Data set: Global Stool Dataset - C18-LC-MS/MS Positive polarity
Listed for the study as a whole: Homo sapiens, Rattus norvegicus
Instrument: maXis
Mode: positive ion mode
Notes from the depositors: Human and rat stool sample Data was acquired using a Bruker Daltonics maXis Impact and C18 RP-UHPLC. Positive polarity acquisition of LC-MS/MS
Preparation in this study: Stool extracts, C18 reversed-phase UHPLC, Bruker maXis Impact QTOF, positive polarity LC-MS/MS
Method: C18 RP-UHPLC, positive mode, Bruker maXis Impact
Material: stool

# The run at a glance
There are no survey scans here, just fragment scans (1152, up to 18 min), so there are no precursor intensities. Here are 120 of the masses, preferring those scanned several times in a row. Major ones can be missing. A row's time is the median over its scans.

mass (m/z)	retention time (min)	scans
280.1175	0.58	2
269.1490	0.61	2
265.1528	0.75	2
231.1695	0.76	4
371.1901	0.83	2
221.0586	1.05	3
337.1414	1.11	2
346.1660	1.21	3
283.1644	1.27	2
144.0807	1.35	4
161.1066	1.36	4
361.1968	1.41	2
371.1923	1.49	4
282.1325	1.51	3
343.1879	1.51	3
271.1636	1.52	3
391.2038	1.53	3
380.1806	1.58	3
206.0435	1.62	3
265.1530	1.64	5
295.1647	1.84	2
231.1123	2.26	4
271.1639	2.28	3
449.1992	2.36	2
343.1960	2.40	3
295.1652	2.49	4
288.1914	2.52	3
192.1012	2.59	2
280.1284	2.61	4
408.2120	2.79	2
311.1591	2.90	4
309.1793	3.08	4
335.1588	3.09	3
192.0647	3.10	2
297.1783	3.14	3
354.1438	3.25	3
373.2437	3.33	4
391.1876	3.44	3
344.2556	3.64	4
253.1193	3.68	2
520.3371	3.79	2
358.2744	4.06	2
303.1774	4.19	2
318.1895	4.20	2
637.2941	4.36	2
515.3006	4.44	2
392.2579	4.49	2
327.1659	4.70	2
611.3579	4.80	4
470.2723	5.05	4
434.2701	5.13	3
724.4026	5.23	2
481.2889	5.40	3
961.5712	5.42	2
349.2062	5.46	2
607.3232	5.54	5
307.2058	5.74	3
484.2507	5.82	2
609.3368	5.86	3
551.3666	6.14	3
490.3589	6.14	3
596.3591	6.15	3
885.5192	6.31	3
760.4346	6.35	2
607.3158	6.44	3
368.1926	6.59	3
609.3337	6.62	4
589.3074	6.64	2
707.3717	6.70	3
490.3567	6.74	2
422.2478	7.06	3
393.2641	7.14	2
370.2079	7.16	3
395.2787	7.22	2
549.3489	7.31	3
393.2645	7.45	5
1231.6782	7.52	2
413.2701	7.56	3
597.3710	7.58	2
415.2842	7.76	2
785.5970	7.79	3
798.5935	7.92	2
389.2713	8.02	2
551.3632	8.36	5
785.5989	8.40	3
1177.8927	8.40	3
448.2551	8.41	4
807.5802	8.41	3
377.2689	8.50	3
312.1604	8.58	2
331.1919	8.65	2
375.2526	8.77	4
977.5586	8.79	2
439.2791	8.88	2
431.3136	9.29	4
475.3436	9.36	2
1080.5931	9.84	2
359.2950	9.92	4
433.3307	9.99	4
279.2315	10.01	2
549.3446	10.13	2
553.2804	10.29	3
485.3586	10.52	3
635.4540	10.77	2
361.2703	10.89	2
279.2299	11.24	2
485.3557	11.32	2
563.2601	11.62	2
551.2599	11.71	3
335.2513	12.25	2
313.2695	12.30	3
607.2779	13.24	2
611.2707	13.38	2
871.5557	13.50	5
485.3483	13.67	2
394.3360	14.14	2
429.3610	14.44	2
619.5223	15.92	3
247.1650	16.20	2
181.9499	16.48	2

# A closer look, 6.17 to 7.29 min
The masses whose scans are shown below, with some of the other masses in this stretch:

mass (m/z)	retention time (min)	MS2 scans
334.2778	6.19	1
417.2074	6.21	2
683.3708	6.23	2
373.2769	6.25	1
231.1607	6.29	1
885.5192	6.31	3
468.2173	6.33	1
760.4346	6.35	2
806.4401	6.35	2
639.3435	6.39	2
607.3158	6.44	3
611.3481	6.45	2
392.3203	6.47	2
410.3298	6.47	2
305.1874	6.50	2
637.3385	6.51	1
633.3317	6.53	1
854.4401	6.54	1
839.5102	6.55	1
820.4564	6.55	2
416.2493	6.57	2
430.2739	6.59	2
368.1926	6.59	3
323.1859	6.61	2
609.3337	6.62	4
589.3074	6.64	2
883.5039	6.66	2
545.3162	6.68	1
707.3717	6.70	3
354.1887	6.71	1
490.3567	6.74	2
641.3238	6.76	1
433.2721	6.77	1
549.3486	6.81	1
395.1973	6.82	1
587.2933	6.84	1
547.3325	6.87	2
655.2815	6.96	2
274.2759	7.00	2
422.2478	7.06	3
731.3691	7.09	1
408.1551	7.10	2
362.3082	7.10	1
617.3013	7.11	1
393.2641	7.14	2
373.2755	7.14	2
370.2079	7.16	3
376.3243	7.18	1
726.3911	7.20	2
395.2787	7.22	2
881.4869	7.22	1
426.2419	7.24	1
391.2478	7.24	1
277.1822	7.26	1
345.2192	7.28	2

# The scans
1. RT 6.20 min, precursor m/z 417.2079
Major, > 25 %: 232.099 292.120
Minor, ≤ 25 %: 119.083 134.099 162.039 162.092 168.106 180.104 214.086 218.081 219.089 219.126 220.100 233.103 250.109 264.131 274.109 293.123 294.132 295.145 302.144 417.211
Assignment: Tentative formulas, best first: C19H33N2O6S+, score 0.08.

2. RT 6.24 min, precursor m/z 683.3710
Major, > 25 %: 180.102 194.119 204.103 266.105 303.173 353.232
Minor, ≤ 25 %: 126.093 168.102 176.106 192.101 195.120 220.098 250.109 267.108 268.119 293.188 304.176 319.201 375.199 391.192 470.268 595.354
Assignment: Fragments with one fitting formula: 126.093 C7H12NO+.

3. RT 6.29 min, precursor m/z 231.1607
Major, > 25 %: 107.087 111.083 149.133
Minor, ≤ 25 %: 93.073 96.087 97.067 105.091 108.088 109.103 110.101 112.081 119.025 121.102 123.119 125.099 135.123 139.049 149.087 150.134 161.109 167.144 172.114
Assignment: The ion is C12H23O4+. Some main peaks are unassigned, so the spectrum may be mixed.

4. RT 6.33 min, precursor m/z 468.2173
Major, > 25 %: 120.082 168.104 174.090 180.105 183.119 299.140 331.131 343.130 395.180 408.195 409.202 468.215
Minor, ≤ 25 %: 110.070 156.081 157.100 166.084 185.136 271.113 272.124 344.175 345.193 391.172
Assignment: Ion formula probably C25H30N3O6+. This scan alone may not settle the call. Confidence 0.79.
Peaks:
110.070 C5H8N3+
120.082 C8H10N+
156.081 C11H10N+
168.104 C9H14NO2+
271.113 C20H15O+
272.124 C11H18N3O5+
299.140 C17H19N2O3+
343.130 C18H19N2O5+
344.175 C22H22N3O+
408.195 C23H26N3O4+ loss of C2H4O2
468.215 C25H30N3O6+ precursor

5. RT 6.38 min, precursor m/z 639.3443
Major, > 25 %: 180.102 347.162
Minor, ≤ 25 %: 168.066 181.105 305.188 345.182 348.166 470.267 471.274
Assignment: Ion C34H47N4O8+, likely [M+H]+ of C34H46N4O8; structure open. Confidence 0.77. Class: Tetrapyrroles and derivatives.
Peaks:
168.066 C8H10NO3+
180.102 C10H14NO2+
347.162 C18H23N2O5+

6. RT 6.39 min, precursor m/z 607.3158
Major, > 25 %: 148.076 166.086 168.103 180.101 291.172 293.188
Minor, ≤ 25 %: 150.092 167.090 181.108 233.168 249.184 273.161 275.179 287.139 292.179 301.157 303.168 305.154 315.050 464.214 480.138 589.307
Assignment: Ion C33H43N4O7+, likely [M+H]+ of C33H42N4O7; structure open. Confidence 0.80.
Peaks:
148.076 C9H10NO+
150.092 C9H12NO+
166.086 C9H12NO2+
168.103 C9H14NO2+
273.161 C16H21N2O2+
275.179 C21H23+
287.139 C16H19N2O3+
291.172 C16H23N2O3+
301.157 C17H21N2O3+
305.154 C21H21O2+
589.307 C33H41N4O6+ loss of H2O

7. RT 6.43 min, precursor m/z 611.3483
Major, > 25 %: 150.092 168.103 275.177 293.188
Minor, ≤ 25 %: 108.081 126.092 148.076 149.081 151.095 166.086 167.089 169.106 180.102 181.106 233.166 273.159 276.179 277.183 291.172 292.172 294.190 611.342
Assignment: Ion formula probably C33H47N4O7+. Confidence 0.85. Class: Tetrapyrroles and derivatives.
Peaks:
108.081 C7H10N+
126.092 C7H12NO+
148.076 C9H10NO+
150.092 C9H12NO+
166.086 C9H12NO2+
168.103 C9H14NO2+
180.102 C10H14NO2+
233.166 C14H21N2O+
275.177 C16H23N2O2+
293.188 C16H25N2O3+
611.342 C33H47N4O7+ precursor

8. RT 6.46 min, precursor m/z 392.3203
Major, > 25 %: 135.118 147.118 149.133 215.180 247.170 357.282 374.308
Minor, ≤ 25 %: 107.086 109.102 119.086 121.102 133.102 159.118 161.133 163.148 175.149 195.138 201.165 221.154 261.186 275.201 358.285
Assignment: The ion is C24H42NO3+. This scan alone may not settle the call. Confidence 0.91.
Peaks:
107.086 C8H11+
109.102 C8H13+
119.086 C9H11+
121.102 C9H13+
133.102 C10H13+
135.118 C10H15+
147.118 C11H15+
149.133 C11H17+
159.118 C12H15+
161.133 C12H17+
163.148 C12H19+
175.149 C13H19+
195.138 C12H19O2+
201.165 C15H21+
215.180 C16H23+
221.154 C14H21O2+
247.170 C16H23O2+
261.186 C17H25O2+
275.201 C18H27O2+
357.282 C24H37O2+ loss of H2O + NH3
374.308 C24H40NO2+ loss of H2O

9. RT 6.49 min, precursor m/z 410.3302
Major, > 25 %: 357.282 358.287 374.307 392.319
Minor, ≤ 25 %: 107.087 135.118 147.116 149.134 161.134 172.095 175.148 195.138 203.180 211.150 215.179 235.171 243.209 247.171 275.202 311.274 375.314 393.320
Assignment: Ion formula probably C24H44NO4+. This scan alone may not settle the call. Confidence 0.80.
Peaks:
107.087 C8H11+
135.118 C10H15+
147.116 C11H15+
149.134 C11H17+
161.134 C12H17+
175.148 C13H19+
195.138 C12H19O2+
203.180 C15H23+
211.150 C16H19+
215.179 C16H23+
235.171 C15H23O2+
311.274 C23H35+
357.282 C24H37O2+ loss of 2 H2O + NH3
374.307 C24H40NO2+ loss of 2 H2O
392.319 C24H42NO3+ loss of H2O

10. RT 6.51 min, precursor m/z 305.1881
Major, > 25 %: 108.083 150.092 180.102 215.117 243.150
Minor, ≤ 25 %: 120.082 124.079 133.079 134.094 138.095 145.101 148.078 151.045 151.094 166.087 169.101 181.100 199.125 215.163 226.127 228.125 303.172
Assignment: Ion C17H25N2O3+, likely [M+H]+ of C17H24N2O3; structure open. This scan alone may not settle the call. Confidence 0.85.
Peaks:
120.082 C8H10N+
145.101 C11H13+
150.092 C9H12NO+
166.087 C9H12NO2+
169.101 C13H13+
180.102 C10H14NO2+
181.100 C14H13+
215.117 C13H15N2O+ loss of C4H10O2
243.150 C15H19N2O+ loss of C2H6O2

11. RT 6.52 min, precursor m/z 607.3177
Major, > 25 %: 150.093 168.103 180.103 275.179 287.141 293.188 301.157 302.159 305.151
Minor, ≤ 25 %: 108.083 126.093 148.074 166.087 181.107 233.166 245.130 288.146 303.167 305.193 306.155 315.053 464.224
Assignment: Ion formula probably C33H43N4O7+. Confidence 0.85. Class: Tetrapyrroles and derivatives. This scan alone may not settle the call.
Peaks:
166.087 C9H12NO2+
168.103 C9H14NO2+
180.103 C10H14NO2+
233.166 C14H21N2O+
245.130 C14H17N2O2+
287.141 C16H19N2O3+
303.167 C12H23N4O5+
305.151 C16H21N2O4+
305.193 C22H25O+
464.224 C31H30NO3+

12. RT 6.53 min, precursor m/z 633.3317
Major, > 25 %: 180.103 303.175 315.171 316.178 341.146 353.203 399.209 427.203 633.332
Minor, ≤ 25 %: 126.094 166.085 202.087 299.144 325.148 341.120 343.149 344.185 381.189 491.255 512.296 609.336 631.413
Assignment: Ion C33H46N4NaO7+, likely [M+Na]+ of C33H46N4O7; structure open. Another ion of the same compound would help confirm this. Confidence 0.76.
Peaks:
166.085 C7H13NNaO2+
180.103 C10H14NO2+
202.087 C12H12NO2+
633.332 C33H46N4NaO7+ precursor

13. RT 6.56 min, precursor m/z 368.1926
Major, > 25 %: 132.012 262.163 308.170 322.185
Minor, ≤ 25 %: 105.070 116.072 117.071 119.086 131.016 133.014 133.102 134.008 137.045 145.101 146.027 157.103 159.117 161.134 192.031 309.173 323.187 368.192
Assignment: Ion C19H30NO4S+, likely [M+H]+ of C19H29NO4S; structure open. This scan alone may not settle the call. Confidence 0.84.
Peaks:
105.070 C8H9+
116.072 C5H10NO2+
117.071 C9H9+
119.086 C9H11+
131.016 C5H7O2S+
132.012 C4H6NO2S+
133.102 C10H13+
145.101 C11H13+
146.027 C5H8NO2S+
159.117 C12H15+
161.134 C12H17+
192.031 C9H6NO4+
262.163 C16H24NS+
308.170 C17H26NO2S+ loss of C2H4O2
322.185 C18H28NO2S+ loss of CH2O2
368.192 C19H30NO4S+ precursor

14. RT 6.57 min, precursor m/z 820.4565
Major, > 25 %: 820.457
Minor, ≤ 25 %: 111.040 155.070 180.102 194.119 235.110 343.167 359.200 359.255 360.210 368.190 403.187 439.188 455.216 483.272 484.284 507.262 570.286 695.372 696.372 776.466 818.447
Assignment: Neutral losses: CO2 to 776.466.

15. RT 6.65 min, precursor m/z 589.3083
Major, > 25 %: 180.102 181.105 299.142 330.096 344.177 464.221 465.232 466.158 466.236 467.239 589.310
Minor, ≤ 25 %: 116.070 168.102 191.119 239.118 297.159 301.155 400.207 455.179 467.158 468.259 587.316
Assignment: Ion C33H41N4O6+, likely [M+H]+ of C33H40N4O6; structure open. Confidence 0.75. Class: Tetrapyrroles and derivatives. This scan alone may not settle the call.
Peaks:
116.070 C5H10NO2+
168.102 C9H14NO2+
180.102 C10H14NO2+
191.119 C11H15N2O+
239.118 C15H15N2O+
301.155 C17H21N2O3+
330.096 C17H16NO6+
344.177 C22H22N3O+
468.259 C31H34NO3+
589.310 C33H41N4O6+ precursor
Possible structures for C33H40N4O6 [M+H]+ (probability):
29% C=CC1=C(C)C(CC2=NC(=Cc3[nH]c(CC4NC(=O)C(C)=C4CC)c(C)c3CCC(=O)O)C(CCC(=O)O)=C2C)NC1=O
4% C=CC1=C(C)C(=O)NC1CC1=NC(=Cc2[nH]c(CC3NC(=O)C(CC)=C3C)c(C)c2CCC(=O)O)C(CCC(=O)O)=C1C
67% not listed

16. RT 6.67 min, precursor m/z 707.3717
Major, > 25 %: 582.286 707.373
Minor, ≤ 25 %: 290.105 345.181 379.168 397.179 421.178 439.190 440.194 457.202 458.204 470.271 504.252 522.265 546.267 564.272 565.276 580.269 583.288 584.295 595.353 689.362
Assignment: Tentative formulas, best first: C43H51N2O7+, score 0.16.

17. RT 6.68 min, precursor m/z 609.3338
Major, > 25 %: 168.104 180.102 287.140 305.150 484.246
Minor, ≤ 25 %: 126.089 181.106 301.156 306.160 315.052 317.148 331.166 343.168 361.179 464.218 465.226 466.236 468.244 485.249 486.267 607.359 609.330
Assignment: Ion C33H45N4O7+, likely [M+H]+ of C33H44N4O7; structure open. Confidence 0.85. Class: Tetrapyrroles and derivatives. This scan alone may not settle the call.
Peaks:
180.102 C10H14NO2+
287.140 C16H19N2O3+
301.156 C17H21N2O3+
305.150 C16H21N2O4+
306.160 C19H20N3O+
331.166 C18H23N2O4+
464.218 C26H30N3O5+
465.226 C28H33O6+
485.249 C30H33N2O4+
486.267 C31H36NO4+
609.330 C33H45N4O7+ precursor
Possible structures for C33H44N4O7 [M+H]+ (probability):
11% CCC1=C(C)C(Cc2[nH]c(Cc3[nH]c(CC4NC(=O)C(C)=C4CCO)c(C)c3CCC(=O)O)c(CCC(=O)O)c2C)NC1=O
89% not listed

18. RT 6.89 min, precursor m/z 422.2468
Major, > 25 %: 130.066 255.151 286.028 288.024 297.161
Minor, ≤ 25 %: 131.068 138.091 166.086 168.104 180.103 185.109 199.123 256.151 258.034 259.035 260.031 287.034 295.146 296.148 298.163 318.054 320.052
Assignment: Ion C25H32N3O3+, likely [M+H]+ of C25H31N3O3; structure open. This scan alone may not settle the call. Confidence 0.83.
Peaks:
130.066 C9H8N+
138.091 C8H12NO+
166.086 C9H12NO2+
168.104 C9H14NO2+
180.103 C10H14NO2+
185.109 C12H13N2+
199.123 C13H15N2+
255.151 C16H19N2O+
295.146 C18H19N2O2+
297.161 C18H21N2O2+

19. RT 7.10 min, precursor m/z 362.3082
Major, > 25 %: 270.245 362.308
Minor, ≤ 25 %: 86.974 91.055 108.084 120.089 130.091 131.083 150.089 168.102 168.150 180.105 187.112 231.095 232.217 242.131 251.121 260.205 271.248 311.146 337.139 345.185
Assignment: Ion formula probably C23H40NO2+. Confidence 0.86.
Peaks:
91.055 C7H7+
168.102 C9H14NO2+
187.112 C13H15O+
270.245 C16H32NO2+ loss of C7H8
362.308 C23H40NO2+ precursor

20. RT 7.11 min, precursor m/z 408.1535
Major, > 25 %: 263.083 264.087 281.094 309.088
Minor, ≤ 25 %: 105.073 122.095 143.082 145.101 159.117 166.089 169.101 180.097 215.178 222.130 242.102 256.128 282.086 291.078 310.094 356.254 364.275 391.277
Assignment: Ion C22H22N3O5+, likely [M+H]+ of C22H21N3O5; structure open. This scan alone may not settle the call. Confidence 0.79.
Peaks:
122.095 C8H12N+
143.082 C6H11N2O2+
145.101 C11H13+
159.117 C12H15+
169.101 C13H13+
222.130 C16H16N+
242.102 C11H16NO5+
263.083 C16H11N2O2+
281.094 C16H13N2O3+
282.086 C15H12N3O3+
291.078 C17H11N2O3+
309.088 C17H13N2O4+ loss of C5H9NO
Possible structures for C22H21N3O5 [M+H]+ (probability):
15% CC(C)C(NC(=O)c1cc2c([nH]c3ccccc32)c(-c2ccc(CO)o2)n1)C(=O)O (in silico)
85% not listed

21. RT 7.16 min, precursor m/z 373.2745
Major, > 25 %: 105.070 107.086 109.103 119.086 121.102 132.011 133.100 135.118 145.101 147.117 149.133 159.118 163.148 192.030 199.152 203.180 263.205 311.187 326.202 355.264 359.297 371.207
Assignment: Ion formula probably C24H37O3+. Confidence 0.86.
Peaks:
105.070 C8H9+
107.086 C8H11+
109.103 C8H13+
119.086 C9H11+
121.102 C9H13+
133.100 C10H13+
135.118 C10H15+
145.101 C11H13+
147.117 C11H15+
149.133 C11H17+
159.118 C12H15+
163.148 C12H19+
203.180 C15H23+
355.264 C24H35O2+ loss of H2O

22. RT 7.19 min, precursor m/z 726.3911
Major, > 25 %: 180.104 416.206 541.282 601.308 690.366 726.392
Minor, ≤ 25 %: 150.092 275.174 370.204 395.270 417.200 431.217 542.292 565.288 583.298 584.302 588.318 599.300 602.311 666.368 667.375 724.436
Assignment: Neutral losses: 2 H2O to 690.366, C2H4O2 to 666.368.

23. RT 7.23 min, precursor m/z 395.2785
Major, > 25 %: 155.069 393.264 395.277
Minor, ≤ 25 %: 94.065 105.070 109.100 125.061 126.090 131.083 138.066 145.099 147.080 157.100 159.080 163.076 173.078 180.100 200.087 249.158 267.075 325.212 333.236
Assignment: Fragments with one fitting formula: 125.061 C7H9O2+.

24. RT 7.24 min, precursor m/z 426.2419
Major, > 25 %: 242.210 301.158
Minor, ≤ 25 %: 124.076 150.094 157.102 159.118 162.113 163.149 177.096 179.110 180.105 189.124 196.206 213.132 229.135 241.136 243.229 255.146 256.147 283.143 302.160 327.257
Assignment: Fragments with one fitting formula: 163.149 C12H19+, 159.118 C12H15+, 157.102 C12H13+.

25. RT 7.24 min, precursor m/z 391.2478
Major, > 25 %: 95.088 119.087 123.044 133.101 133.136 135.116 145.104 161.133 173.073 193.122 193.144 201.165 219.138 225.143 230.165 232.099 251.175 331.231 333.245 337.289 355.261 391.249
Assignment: The ion is C21H36NaO5+. Another ion of the same compound would help confirm this. Some main peaks are unassigned, so the spectrum may be mixed.

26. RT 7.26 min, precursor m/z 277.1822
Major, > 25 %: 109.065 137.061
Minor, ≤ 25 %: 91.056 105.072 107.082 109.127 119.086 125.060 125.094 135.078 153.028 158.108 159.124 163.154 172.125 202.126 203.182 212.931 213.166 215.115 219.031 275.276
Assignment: Ion formula probably C17H25O3+. Confidence 0.80.
Peaks:
105.072 C8H9+
109.065 C7H9O+
119.086 C9H11+
125.060 C7H9O2+
137.061 C8H9O2+
213.166 C16H21+ loss of CH2O2 + H2O

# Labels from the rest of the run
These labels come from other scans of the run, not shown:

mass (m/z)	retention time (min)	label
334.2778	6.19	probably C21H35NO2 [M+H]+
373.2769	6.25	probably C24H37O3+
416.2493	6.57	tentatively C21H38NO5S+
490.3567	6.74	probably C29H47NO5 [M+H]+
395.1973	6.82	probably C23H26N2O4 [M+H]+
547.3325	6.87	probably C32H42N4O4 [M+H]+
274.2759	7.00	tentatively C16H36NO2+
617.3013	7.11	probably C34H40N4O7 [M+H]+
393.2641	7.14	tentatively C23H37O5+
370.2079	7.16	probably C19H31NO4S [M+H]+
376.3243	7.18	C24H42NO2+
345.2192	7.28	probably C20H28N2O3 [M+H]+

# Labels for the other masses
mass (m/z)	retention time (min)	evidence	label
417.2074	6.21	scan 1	unknown
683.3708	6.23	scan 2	unknown
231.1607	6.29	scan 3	probably C12H23O4+ (the spectrum may be mixed)
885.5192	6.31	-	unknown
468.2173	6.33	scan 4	tentatively C25H30N3O6+
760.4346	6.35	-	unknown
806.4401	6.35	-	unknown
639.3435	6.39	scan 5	probably C34H46N4O8 [M+H]+
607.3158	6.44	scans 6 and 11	probably C33H42N4O7 [M+H]+
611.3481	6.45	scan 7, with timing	probably [M+H]+ of the molecule that gives 633.3317 (C33H46N4O7)
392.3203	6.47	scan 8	probably C24H42NO3+
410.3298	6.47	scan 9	tentatively C24H44NO4+
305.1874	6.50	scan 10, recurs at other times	probably C17H24N2O3 [M+H]+ (perhaps background, or a peak's tail)
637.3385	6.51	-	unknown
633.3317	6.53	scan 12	probably C33H46N4O7 [M+Na]+
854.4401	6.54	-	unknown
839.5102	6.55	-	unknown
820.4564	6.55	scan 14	unknown
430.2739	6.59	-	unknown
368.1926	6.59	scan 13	probably C19H29NO4S [M+H]+
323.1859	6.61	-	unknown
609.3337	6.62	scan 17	probably C33H44N4O7 [M+H]+
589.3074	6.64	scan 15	probably C33H40N4O6 [M+H]+
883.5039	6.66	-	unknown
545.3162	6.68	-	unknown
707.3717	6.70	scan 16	unknown
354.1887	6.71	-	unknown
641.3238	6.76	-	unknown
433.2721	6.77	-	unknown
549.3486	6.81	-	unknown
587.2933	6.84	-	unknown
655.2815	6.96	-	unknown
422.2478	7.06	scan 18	probably C25H31N3O3 [M+H]+
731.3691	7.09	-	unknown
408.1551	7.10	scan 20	probably C22H21N3O5 [M+H]+
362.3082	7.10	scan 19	tentatively C23H40NO2+
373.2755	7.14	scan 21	tentatively C24H37O3+
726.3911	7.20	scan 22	unknown
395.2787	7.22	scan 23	unknown
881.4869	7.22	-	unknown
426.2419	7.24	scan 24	unknown
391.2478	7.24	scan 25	probably C21H36NaO5+ (the spectrum may be mixed)
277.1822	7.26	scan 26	tentatively C17H25O3+

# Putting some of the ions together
- At 6.53 min, 2 masses probably come from one molecule, C33H46N4O7: 633.3317 [M+Na]+ and 611.3481 [M+H]+.